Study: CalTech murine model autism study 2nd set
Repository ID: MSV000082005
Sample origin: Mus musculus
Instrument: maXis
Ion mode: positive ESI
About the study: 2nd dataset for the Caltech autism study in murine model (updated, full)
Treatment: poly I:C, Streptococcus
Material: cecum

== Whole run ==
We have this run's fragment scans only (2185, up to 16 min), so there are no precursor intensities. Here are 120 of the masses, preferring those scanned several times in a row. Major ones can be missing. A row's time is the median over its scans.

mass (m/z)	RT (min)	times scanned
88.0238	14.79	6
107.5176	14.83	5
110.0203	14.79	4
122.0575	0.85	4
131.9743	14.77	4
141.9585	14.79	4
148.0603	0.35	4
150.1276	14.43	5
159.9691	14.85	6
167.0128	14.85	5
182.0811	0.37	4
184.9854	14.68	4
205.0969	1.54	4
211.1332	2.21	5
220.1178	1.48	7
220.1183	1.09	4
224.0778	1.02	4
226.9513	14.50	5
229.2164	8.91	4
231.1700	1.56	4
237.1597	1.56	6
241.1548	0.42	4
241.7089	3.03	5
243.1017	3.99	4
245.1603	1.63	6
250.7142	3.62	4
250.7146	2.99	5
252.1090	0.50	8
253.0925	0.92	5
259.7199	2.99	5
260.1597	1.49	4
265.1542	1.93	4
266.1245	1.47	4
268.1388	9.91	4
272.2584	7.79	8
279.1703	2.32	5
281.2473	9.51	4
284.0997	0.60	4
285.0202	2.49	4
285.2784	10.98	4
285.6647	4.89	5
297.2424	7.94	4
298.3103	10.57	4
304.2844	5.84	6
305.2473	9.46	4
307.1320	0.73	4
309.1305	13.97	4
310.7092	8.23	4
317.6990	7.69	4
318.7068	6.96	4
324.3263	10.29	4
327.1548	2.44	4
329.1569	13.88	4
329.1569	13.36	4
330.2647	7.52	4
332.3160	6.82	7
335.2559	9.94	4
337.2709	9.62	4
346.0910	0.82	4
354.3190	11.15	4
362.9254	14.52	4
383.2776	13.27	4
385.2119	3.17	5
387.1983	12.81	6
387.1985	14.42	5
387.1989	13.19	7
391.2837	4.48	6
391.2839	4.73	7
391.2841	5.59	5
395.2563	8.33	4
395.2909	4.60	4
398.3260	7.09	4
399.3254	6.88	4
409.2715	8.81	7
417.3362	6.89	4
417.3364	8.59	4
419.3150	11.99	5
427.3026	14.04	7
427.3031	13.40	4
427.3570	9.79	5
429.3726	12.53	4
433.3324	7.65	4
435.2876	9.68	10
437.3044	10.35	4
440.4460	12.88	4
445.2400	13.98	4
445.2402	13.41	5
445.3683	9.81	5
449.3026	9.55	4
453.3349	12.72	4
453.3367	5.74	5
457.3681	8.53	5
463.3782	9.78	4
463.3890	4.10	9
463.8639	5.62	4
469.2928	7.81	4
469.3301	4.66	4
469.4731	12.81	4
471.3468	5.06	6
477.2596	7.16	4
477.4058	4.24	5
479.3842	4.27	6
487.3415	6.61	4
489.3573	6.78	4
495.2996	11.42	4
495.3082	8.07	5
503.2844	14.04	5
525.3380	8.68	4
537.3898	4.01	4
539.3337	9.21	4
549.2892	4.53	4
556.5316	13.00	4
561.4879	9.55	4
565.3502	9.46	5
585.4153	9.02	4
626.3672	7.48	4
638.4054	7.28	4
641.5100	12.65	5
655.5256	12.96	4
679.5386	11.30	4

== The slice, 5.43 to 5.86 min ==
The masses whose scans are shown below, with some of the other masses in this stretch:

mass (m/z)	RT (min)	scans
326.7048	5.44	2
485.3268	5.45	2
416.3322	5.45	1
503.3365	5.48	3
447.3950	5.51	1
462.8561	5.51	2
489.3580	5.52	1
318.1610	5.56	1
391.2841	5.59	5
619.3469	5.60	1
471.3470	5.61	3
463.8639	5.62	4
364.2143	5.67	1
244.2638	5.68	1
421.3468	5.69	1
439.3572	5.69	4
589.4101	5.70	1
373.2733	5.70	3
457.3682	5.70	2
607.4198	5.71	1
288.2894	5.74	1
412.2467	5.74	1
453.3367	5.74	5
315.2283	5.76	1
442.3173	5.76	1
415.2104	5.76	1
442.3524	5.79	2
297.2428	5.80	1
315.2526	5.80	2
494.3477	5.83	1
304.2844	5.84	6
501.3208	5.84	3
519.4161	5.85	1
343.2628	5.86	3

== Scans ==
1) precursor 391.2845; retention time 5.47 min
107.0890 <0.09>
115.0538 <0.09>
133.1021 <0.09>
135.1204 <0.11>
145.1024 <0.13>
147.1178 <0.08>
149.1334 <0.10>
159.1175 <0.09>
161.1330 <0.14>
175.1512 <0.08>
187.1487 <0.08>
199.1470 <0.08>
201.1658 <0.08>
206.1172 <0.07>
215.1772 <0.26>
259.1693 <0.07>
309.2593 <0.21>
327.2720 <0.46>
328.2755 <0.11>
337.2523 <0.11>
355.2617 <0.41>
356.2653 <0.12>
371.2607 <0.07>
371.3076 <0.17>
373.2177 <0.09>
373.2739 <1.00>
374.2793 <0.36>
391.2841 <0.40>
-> Tentatively 12-Ketolithocholic acid, CC(CCC(=O)O)C1CCC2C3CCC4CC(O)CCC4(C)C3CC(=O)C12C or a related isomer (C24H38O4, [M+H]+). Confidence 0.52.
Possible structures for C24H38O4 [M+H]+ (probability): 12-Ketolithocholic acid, CC(CCC(=O)O)C1CCC2C3CCC4CC(O)CCC4(C)C3CC(=O)C12C (24%) | 3beta-Hydroxy-11-oxo-5beta-cholan-24-oic Acid, CC(CCC(=O)O)C1CCC2C3CCC4CC(O)CCC4(C)C3C(=O)CC12C (8%) | 3a,7k-chenodeoxy-cholic-acid, CC(CCC(=O)O)C1CCC2C3C(=O)CC4CC(O)CCC4(C)C3CCC12C (5%) | none of these (63%)
Fragment ions: 391.2841: C24H39O4+ (precursor) | 373.2739: C24H37O3+ loss of H2O | 355.2617: C24H35O2+ loss of 2 H2O | 337.2523: C24H33O+ loss of 3 H2O | 309.2593: C23H33+ | 259.1693: C17H23O2+ loss of C7H16O2 | 199.1470: C15H19+ loss of C9H20O4 | 187.1487: C14H19+ | 161.1330: C12H17+ | 159.1175: C12H15+ | 149.1334: C11H17+ | 147.1178: C11H15+ | 145.1024: C11H13+ | 133.1021: C10H13+ | 115.0538: C9H7+

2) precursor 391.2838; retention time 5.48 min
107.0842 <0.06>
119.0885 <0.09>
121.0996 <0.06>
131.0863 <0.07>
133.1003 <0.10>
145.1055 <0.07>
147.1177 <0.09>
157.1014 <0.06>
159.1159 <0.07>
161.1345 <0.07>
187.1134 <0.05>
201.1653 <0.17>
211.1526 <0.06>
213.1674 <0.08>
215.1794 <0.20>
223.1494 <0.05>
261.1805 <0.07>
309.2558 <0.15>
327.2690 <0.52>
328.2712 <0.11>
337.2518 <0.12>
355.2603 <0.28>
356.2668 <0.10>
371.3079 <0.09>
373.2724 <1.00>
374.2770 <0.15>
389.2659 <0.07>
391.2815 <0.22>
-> C24H38O4, [M+H]+: 12-Ketolithocholic acid or an isomer (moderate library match). CC(CCC(=O)O)C1CCC2C3CCC4CC(O)CCC4(C)C3CC(=O)C12C.
Fragment ions: 391.2815: C24H39O4+ (precursor) | 373.2724: C24H37O3+ loss of H2O | 337.2518: C24H33O+ loss of 3 H2O | 327.2690: C23H35O+ loss of CH2O2 + H2O | 309.2558: C23H33+ | 215.1794: C16H23+ loss of C8H16O4 | 201.1653: C15H21+ loss of C9H18O4 | 159.1159: C12H15+ | 157.1014: C12H13+ | 147.1177: C11H15+ | 133.1003: C10H13+ | 131.0863: C10H11+

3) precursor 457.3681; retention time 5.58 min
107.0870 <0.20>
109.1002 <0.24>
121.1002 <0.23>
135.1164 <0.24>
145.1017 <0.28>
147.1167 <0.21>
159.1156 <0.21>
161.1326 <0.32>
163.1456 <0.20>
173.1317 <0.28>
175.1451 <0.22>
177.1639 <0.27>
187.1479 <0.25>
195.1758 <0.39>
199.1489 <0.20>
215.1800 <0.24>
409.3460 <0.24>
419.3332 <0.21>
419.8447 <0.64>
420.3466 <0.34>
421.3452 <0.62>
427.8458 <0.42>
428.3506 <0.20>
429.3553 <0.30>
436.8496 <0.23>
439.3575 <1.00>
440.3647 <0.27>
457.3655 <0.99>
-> Ion formula C30H49O3+; adduct and structure open. Confidence 0.99.
Fragment ions: 457.3655: C30H49O3+ (precursor) | 440.3647: C30H48O2+• | 439.3575: C30H47O2+ loss of H2O | 421.3452: C30H45O+ loss of 2 H2O | 409.3460: C29H45O+ loss of CH4O2 | 215.1800: C16H23+ | 199.1489: C15H19+ | 195.1758: C13H23O+ | 187.1479: C14H19+ | 177.1639: C13H21+ | 173.1317: C13H17+ | 161.1326: C12H17+ | 147.1167: C11H15+ | 145.1017: C11H13+ | 135.1164: C10H15+ | 121.1002: C9H13+ | 109.1002: C8H13+ | 107.0870: C8H11+

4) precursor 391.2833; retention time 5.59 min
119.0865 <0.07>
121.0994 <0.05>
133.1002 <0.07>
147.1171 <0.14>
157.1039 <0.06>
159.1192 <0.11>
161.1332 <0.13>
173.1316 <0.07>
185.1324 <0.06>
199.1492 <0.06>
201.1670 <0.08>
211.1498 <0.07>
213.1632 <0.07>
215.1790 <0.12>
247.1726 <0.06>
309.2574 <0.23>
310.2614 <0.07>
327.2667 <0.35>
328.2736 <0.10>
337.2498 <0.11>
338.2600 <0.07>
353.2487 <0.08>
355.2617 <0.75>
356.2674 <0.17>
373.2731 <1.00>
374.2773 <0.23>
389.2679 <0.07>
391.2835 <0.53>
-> Tentative: 12-Ketolithocholic acid (C24H38O4, [M+H]+), CC(CCC(=O)O)C1CCC2C3CCC4CC(O)CCC4(C)C3CC(=O)C12C, or a close isomer.
Fragment ions: 391.2835: C24H39O4+ (precursor) | 373.2731: C24H37O3+ loss of H2O | 355.2617: C24H35O2+ loss of 2 H2O | 327.2667: C23H35O+ loss of CH2O2 + H2O | 309.2574: C23H33+ | 215.1790: C16H23+ loss of C8H16O4 | 213.1632: C16H21+ loss of C8H18O4 | 211.1498: C16H19+ | 199.1492: C15H19+ loss of C9H20O4 | 185.1324: C14H17+ | 173.1316: C13H17+ | 161.1332: C12H17+ | 147.1171: C11H15+ | 133.1002: C10H13+ | 119.0865: C9H11+

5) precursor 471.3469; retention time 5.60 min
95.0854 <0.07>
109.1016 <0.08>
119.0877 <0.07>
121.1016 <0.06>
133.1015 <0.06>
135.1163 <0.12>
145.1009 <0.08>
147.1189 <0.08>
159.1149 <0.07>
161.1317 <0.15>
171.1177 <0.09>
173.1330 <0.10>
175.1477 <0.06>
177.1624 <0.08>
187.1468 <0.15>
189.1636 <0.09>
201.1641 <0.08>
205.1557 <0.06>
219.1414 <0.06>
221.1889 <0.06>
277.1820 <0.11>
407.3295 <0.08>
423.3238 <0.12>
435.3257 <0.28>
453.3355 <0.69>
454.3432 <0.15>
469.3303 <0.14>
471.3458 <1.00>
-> Likely formula C30H46O4 ([M+H]+, ion C30H47O4+). Confidence 0.72. Likely class: Prenol lipids.
Fragment ions: 471.3458: C30H47O4+ (precursor) | 454.3432: C30H46O3+• | 453.3355: C30H45O3+ loss of H2O | 435.3257: C30H43O2+ loss of 2 H2O | 423.3238: C29H43O2+ loss of CH4O2 | 407.3295: C29H43O+ loss of CH2O2 + H2O | 277.1820: C17H25O3+ loss of C13H22O | 221.1889: C15H25O+ | 201.1641: C15H21+ | 189.1636: C14H21+ | 175.1477: C13H19+ | 173.1330: C13H17+ | 171.1177: C13H15+ | 161.1317: C12H17+ | 145.1009: C11H13+ | 135.1163: C10H15+ | 133.1015: C10H13+ | 121.1016: C9H13+ | 109.1016: C8H13+ | 95.0854: C7H11+

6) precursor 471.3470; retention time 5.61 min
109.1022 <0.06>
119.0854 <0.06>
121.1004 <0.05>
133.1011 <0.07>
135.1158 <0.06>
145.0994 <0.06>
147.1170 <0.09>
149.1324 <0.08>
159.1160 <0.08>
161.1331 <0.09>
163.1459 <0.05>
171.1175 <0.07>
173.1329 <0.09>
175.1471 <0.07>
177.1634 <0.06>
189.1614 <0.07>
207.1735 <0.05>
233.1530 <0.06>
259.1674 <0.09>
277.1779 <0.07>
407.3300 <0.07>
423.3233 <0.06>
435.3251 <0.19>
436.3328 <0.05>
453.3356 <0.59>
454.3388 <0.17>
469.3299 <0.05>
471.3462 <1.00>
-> Ion formula C30H47O4+; adduct and structure open. Confidence 1.00.
Fragment ions: 471.3462: C30H47O4+ (precursor) | 453.3356: C30H45O3+ loss of H2O | 435.3251: C30H43O2+ loss of 2 H2O | 423.3233: C29H43O2+ loss of CH4O2 | 407.3300: C29H43O+ loss of CH2O2 + H2O | 233.1530: C15H21O2+ | 207.1735: C14H23O+ | 177.1634: C13H21+ | 175.1471: C13H19+ | 173.1329: C13H17+ | 171.1175: C13H15+ | 161.1331: C12H17+ | 159.1160: C12H15+ | 149.1324: C11H17+ | 147.1170: C11H15+ | 135.1158: C10H15+ | 133.1011: C10H13+ | 121.1004: C9H13+ | 119.0854: C9H11+ | 109.1022: C8H13+

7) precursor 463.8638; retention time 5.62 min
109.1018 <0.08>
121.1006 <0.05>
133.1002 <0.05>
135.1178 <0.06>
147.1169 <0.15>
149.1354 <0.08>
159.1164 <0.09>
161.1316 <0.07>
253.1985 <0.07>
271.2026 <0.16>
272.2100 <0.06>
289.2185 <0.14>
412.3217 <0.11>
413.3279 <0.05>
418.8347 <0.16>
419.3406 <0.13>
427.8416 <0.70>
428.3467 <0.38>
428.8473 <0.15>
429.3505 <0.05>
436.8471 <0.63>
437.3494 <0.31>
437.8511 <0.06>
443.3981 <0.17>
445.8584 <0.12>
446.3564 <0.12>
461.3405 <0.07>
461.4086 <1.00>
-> Precursor loses 2 H2O to 427.8416. Fragments with one fitting formula: 147.1169 C11H15+, 135.1178 C10H15+, 109.1018 C8H13+.

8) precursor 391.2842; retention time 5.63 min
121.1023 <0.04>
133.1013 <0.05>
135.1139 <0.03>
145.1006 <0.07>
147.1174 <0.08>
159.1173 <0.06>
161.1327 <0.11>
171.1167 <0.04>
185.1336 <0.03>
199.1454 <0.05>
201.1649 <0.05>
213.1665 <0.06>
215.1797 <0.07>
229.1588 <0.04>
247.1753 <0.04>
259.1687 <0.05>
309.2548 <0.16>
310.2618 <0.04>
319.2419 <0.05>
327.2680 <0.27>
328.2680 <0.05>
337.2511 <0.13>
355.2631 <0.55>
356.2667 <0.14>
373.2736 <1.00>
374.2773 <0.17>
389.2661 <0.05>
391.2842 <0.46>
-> [M+H]+ of C24H38O4. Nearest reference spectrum 12-Ketolithocholic acid, CC(CCC(=O)O)C1CCC2C3CCC4CC(O)CCC4(C)C3CC(=O)C12C; the fit is partial, so an isomer is as likely.
Fragment ions: 391.2842: C24H39O4+ (precursor) | 373.2736: C24H37O3+ loss of H2O | 355.2631: C24H35O2+ loss of 2 H2O | 337.2511: C24H33O+ loss of 3 H2O | 327.2680: C23H35O+ loss of CH2O2 + H2O | 319.2419: C24H31+ | 259.1687: C17H23O2+ loss of C7H16O2 | 229.1588: C16H21O+ loss of C8H18O3 | 215.1797: C16H23+ loss of C8H16O4 | 201.1649: C15H21+ loss of C9H18O4 | 185.1336: C14H17+ | 171.1167: C13H15+ | 161.1327: C12H17+ | 159.1173: C12H15+ | 147.1174: C11H15+ | 145.1006: C11H13+ | 133.1013: C10H13+ | 121.1023: C9H13+

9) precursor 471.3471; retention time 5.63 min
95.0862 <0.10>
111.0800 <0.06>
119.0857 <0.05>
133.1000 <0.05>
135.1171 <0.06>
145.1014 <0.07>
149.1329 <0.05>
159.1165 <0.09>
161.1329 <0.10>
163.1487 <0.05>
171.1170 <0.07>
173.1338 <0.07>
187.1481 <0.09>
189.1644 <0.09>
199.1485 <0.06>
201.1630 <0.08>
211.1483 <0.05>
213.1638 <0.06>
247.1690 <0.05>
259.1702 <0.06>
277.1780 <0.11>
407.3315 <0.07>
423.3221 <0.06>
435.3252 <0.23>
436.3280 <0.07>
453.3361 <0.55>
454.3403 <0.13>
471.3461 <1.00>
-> Likely formula C30H46O4 ([M+H]+, ion C30H47O4+). Confidence 0.72.
Fragment ions: 471.3461: C30H47O4+ (precursor) | 453.3361: C30H45O3+ loss of H2O | 435.3252: C30H43O2+ loss of 2 H2O | 407.3315: C29H43O+ loss of CH2O2 + H2O | 259.1702: C17H23O2+ | 247.1690: C16H23O2+ | 213.1638: C16H21+ | 211.1483: C16H19+ | 201.1630: C15H21+ | 199.1485: C15H19+ | 189.1644: C14H21+ | 187.1481: C14H19+ | 173.1338: C13H17+ | 171.1170: C13H15+ | 163.1487: C12H19+ | 161.1329: C12H17+ | 159.1165: C12H15+ | 149.1329: C11H17+ | 145.1014: C11H13+ | 135.1171: C10H15+ | 119.0857: C9H11+ | 111.0800: C7H11O+ | 95.0862: C7H11+

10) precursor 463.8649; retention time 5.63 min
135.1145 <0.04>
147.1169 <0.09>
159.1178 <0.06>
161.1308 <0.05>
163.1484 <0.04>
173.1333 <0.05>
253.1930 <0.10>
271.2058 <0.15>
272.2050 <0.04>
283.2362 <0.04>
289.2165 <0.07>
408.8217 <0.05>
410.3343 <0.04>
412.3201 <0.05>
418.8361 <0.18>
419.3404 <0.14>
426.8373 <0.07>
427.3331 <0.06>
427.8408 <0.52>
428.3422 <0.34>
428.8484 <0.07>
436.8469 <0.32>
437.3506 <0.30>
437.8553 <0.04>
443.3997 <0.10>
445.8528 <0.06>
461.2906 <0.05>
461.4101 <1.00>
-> Fragments with one fitting formula: 159.1178 C12H15+, 147.1169 C11H15+.

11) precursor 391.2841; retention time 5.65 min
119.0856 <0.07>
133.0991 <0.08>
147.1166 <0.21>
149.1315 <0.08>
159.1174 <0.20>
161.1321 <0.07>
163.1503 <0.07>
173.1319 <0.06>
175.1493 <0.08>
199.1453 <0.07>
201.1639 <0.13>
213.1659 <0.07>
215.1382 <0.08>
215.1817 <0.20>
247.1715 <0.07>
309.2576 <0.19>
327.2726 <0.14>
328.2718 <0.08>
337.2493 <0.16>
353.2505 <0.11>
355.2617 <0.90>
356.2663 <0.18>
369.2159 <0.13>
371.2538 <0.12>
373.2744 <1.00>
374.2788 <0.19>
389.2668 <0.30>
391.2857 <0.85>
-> Ion formula C24H39O4+; adduct and structure open. Confidence 1.00. Likely class: Steroids and steroid derivatives.
Fragment ions: 391.2857: C24H39O4+ (precursor) | 373.2744: C24H37O3+ loss of H2O | 355.2617: C24H35O2+ loss of 2 H2O | 309.2576: C23H33+ | 247.1715: C16H23O2+ loss of C8H16O2 | 201.1639: C15H21+ loss of C9H18O4 | 175.1493: C13H19+ | 173.1319: C13H17+ | 161.1321: C12H17+ | 159.1174: C12H15+ | 149.1315: C11H17+ | 147.1166: C11H15+ | 119.0856: C9H11+

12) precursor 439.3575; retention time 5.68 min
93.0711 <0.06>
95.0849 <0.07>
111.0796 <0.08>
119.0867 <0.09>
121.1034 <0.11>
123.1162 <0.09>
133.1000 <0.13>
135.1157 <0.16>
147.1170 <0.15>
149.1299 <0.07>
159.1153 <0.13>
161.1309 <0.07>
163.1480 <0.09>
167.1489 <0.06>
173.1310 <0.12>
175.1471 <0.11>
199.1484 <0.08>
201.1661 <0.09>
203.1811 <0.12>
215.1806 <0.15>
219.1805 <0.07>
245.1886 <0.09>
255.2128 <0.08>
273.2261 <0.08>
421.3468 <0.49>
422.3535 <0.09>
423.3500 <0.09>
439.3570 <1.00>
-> Ion formula C30H47O2+; adduct and structure open. Confidence 1.00.
Fragment ions: 439.3570: C30H47O2+ (precursor) | 422.3535: C30H46O+• | 421.3468: C30H45O+ loss of H2O | 255.2128: C19H27+ loss of C11H20O2 | 245.1886: C17H25O+ loss of C13H22O | 215.1806: C16H23+ | 203.1811: C15H23+ | 199.1484: C15H19+ | 175.1471: C13H19+ | 163.1480: C12H19+ | 147.1170: C11H15+ | 123.1162: C9H15+ | 119.0867: C9H11+ | 111.0796: C7H11O+ | 95.0849: C7H11+ | 93.0711: C7H9+

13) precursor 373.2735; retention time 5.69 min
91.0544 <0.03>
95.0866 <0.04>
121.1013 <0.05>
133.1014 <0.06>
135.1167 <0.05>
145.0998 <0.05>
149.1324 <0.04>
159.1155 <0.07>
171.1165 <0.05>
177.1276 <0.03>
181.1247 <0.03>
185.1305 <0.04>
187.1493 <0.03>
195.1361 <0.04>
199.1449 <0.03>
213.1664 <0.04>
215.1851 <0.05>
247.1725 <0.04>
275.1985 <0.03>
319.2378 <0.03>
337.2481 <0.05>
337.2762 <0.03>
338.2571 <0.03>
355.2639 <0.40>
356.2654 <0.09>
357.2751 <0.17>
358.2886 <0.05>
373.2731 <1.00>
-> Ion formula C24H37O3+; adduct and structure open. Confidence 0.99. Likely class: Steroids and steroid derivatives.
Fragment ions: 373.2731: C24H37O3+ (precursor) | 355.2639: C24H35O2+ loss of H2O | 187.1493: C14H19+ loss of C10H18O3 | 177.1276: C12H17O+ loss of C12H20O2 | 171.1165: C13H15+ | 149.1324: C11H17+ | 135.1167: C10H15+ | 133.1014: C10H13+ | 121.1013: C9H13+ | 95.0866: C7H11+ | 91.0544: C7H7+

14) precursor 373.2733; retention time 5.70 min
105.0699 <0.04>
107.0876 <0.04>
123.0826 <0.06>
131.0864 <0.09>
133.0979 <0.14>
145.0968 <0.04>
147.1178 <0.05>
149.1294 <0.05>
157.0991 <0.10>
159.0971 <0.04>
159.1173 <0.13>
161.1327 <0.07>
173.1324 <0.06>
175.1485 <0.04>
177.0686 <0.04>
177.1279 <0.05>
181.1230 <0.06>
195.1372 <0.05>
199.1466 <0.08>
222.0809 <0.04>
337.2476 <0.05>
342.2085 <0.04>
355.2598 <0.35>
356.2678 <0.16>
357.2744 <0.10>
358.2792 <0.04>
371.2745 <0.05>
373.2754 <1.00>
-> Ion formula C24H37O3+; adduct and structure open.

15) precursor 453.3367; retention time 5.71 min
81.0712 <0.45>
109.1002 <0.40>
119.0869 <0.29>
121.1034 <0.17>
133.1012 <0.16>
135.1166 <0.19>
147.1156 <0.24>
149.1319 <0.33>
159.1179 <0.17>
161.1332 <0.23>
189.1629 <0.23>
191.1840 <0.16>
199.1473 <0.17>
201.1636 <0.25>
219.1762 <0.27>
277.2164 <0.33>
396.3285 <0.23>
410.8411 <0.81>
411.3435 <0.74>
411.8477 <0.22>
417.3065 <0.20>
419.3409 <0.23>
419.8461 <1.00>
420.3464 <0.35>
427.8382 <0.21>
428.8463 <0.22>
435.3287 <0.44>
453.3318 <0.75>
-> Precursor loses H2O to 435.3287. Fragments with one fitting formula: 161.1332 C12H17+, 159.1179 C12H15+, 135.1166 C10H15+, 133.1012 C10H13+, 119.0869 C9H11+, 81.0712 C6H9+.

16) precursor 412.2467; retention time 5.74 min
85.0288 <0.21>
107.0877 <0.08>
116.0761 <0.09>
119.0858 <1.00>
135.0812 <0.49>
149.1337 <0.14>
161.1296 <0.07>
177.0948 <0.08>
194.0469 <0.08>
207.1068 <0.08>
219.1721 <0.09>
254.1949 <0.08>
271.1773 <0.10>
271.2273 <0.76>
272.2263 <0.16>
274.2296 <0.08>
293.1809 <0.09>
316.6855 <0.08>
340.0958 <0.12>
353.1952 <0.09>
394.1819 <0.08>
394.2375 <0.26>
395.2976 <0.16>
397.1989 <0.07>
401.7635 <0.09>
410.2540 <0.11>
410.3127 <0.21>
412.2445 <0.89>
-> Lipid: LPE 13:0 (C18H38NO7P, [M+H]+).
Fragment ions: 412.2445: C18H39NO7P+ (precursor) | 394.2375: C18H37NO6P+ loss of H2O | 271.2273: C16H31O3+ loss of C2H8NO4P | 149.1337: C11H17+ | 135.0812: C9H11O+ | 119.0858: C9H11+ | 85.0288: C4H5O2+

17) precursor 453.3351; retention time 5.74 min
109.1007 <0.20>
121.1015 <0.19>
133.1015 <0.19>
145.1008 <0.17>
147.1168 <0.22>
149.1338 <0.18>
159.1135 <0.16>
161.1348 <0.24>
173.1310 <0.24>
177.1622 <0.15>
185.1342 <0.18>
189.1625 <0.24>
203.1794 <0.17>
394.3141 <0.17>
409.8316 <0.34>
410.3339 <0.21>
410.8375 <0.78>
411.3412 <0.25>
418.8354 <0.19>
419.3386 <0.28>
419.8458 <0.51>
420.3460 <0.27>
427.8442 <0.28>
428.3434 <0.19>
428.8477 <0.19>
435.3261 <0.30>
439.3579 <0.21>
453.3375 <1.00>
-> Ion formula probably C30H45O3+. A better scan would help confirm this.

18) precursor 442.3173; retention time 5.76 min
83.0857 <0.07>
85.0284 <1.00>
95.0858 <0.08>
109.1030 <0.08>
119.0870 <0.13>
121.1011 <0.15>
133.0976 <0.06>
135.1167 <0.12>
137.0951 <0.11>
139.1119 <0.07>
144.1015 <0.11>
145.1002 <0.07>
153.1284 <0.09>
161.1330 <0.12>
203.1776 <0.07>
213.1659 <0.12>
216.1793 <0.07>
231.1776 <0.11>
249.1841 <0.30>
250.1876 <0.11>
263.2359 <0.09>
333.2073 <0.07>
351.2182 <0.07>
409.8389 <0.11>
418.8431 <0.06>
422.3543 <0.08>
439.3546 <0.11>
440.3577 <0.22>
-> [M+H]+ of CAR 17:2;O2, C24H43NO6 (rule-based lipid annotation).
Fragment ions: 263.2359: C18H31O+ loss of C6H13NO5 | 249.1841: C16H25O2+ loss of C8H19NO4 | 213.1659: C16H21+ | 161.1330: C12H17+ | 153.1284: C10H17O+ | 145.1002: C11H13+ | 144.1015: C7H14NO2+ | 139.1119: C9H15O+ | 137.0951: C9H13O+ | 135.1167: C10H15+ | 121.1011: C9H13+ | 119.0870: C9H11+ | 95.0858: C7H11+ | 85.0284: C4H5O2+ | 83.0857: C6H11+

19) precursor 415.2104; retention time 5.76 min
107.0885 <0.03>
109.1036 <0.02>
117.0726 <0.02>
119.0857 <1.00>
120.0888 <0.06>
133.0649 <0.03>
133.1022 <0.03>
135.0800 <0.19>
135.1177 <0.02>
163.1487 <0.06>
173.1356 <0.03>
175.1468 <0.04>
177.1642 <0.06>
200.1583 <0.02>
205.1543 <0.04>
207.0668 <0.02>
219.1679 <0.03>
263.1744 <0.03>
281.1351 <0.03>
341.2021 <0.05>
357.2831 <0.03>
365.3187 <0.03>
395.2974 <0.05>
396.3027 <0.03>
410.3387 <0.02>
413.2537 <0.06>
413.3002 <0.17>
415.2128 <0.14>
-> Ion formula C24H31O6+; adduct and structure open. A better scan would help confirm this. Confidence 0.94.
Possible structures for C24H30O6 [M+H]+ (probability): Dimethyldibenzylidene sorbitol, Cc1ccc(C2OC3COC(c4ccc(C)c(C)c4)OC3C(C(O)CO)O2)cc1C (6%) | CCc1ccc(C2OC3COC(c4ccc(CC)cc4)OC3C(C(O)CO)O2)cc1 (4%) | none of these (90%)
Fragment ions: 415.2128: C24H31O6+ (precursor) | 177.1642: C13H21+ | 163.1487: C12H19+ | 135.0800: C9H11O+ | 119.0857: C9H11+

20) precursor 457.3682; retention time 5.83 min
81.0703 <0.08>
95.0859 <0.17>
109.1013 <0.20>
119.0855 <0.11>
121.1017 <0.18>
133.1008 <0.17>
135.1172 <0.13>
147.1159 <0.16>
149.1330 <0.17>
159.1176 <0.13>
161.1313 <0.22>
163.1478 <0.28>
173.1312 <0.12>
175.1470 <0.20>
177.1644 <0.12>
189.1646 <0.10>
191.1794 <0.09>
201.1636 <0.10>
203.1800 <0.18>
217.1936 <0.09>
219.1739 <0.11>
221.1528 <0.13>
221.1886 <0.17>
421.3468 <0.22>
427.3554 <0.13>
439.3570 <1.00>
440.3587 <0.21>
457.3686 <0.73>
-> Level 3: related to the [M+H-H2O]+ ion of Panaxadiol, CC1(C)CCCC(C)(C2CCC3(C)C2C(O)CC2C4(C)CCC(O)C(C)(C)C4CCC23C)O1, with +O -H2 (+13.9793 Da). That gives C30H49O3+. The link is tentative.
Fragment ions: 457.3686: C30H49O3+ (precursor) | 439.3570: C30H47O2+ loss of H2O | 421.3468: C30H45O+ loss of 2 H2O | 221.1528: C14H21O2+ | 203.1800: C15H23+ | 201.1636: C15H21+ | 191.1794: C14H23+ | 189.1646: C14H21+ | 177.1644: C13H21+ | 175.1470: C13H19+ | 163.1478: C12H19+ | 159.1176: C12H15+ | 149.1330: C11H17+ | 147.1159: C11H15+ | 135.1172: C10H15+ | 133.1008: C10H13+ | 121.1017: C9H13+ | 119.0855: C9H11+ | 109.1013: C8H13+ | 95.0859: C7H11+ | 81.0703: C6H9+

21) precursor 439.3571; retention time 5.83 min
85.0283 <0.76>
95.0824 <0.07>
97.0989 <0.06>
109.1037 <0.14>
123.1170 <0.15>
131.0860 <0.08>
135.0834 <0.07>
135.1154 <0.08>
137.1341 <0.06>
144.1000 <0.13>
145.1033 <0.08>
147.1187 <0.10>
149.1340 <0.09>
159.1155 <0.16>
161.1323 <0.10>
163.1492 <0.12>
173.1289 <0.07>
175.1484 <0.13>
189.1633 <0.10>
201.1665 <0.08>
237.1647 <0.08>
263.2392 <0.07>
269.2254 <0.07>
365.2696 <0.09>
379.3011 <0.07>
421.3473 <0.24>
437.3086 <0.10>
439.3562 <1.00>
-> Ion formula C30H47O2+; adduct and structure open. Confidence 0.95.
Fragment ions: 439.3562: C30H47O2+ (precursor) | 421.3473: C30H45O+ loss of H2O | 379.3011: C27H39O+ loss of C3H8O | 269.2254: C20H29+ loss of C10H18O2 | 263.2392: C18H31O+ loss of C12H16O | 237.1647: C18H21+ | 189.1633: C14H21+ | 175.1484: C13H19+ | 163.1492: C12H19+ | 161.1323: C12H17+ | 131.0860: C10H11+ | 123.1170: C9H15+ | 85.0283: C4H5O2+

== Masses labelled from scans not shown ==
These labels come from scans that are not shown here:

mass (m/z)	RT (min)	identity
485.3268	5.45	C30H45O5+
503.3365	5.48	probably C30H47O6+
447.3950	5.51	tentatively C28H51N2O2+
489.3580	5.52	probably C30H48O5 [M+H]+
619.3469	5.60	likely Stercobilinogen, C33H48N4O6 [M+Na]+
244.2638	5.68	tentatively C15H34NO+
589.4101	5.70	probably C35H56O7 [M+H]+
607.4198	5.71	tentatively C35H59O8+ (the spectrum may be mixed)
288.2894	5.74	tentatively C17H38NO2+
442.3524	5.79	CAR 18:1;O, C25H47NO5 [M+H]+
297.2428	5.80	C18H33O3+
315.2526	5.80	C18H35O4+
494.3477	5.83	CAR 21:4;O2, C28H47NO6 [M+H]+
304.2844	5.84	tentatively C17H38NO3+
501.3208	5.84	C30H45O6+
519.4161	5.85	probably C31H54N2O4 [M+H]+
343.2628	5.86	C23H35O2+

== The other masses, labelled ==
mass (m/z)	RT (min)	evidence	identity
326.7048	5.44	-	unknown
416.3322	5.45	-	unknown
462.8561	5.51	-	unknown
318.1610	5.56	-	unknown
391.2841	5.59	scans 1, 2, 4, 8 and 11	tentatively 12-Ketolithocholic acid or an isomer, C24H38O4 [M+H]+
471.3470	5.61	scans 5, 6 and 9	probably C30H46O4 [M+H]+
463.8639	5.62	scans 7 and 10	unknown
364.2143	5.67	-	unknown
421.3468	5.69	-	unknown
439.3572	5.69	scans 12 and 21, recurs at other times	C30H47O2+ (perhaps background, or a peak's tail)
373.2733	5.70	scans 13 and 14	C24H37O3+
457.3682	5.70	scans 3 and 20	C30H49O3+
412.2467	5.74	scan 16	LPE 13:0, C18H38NO7P [M+H]+
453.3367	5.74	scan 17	tentatively C30H45O3+
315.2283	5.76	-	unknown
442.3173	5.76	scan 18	CAR 17:2;O2, C24H43NO6 [M+H]+
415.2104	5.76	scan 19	probably C24H31O6+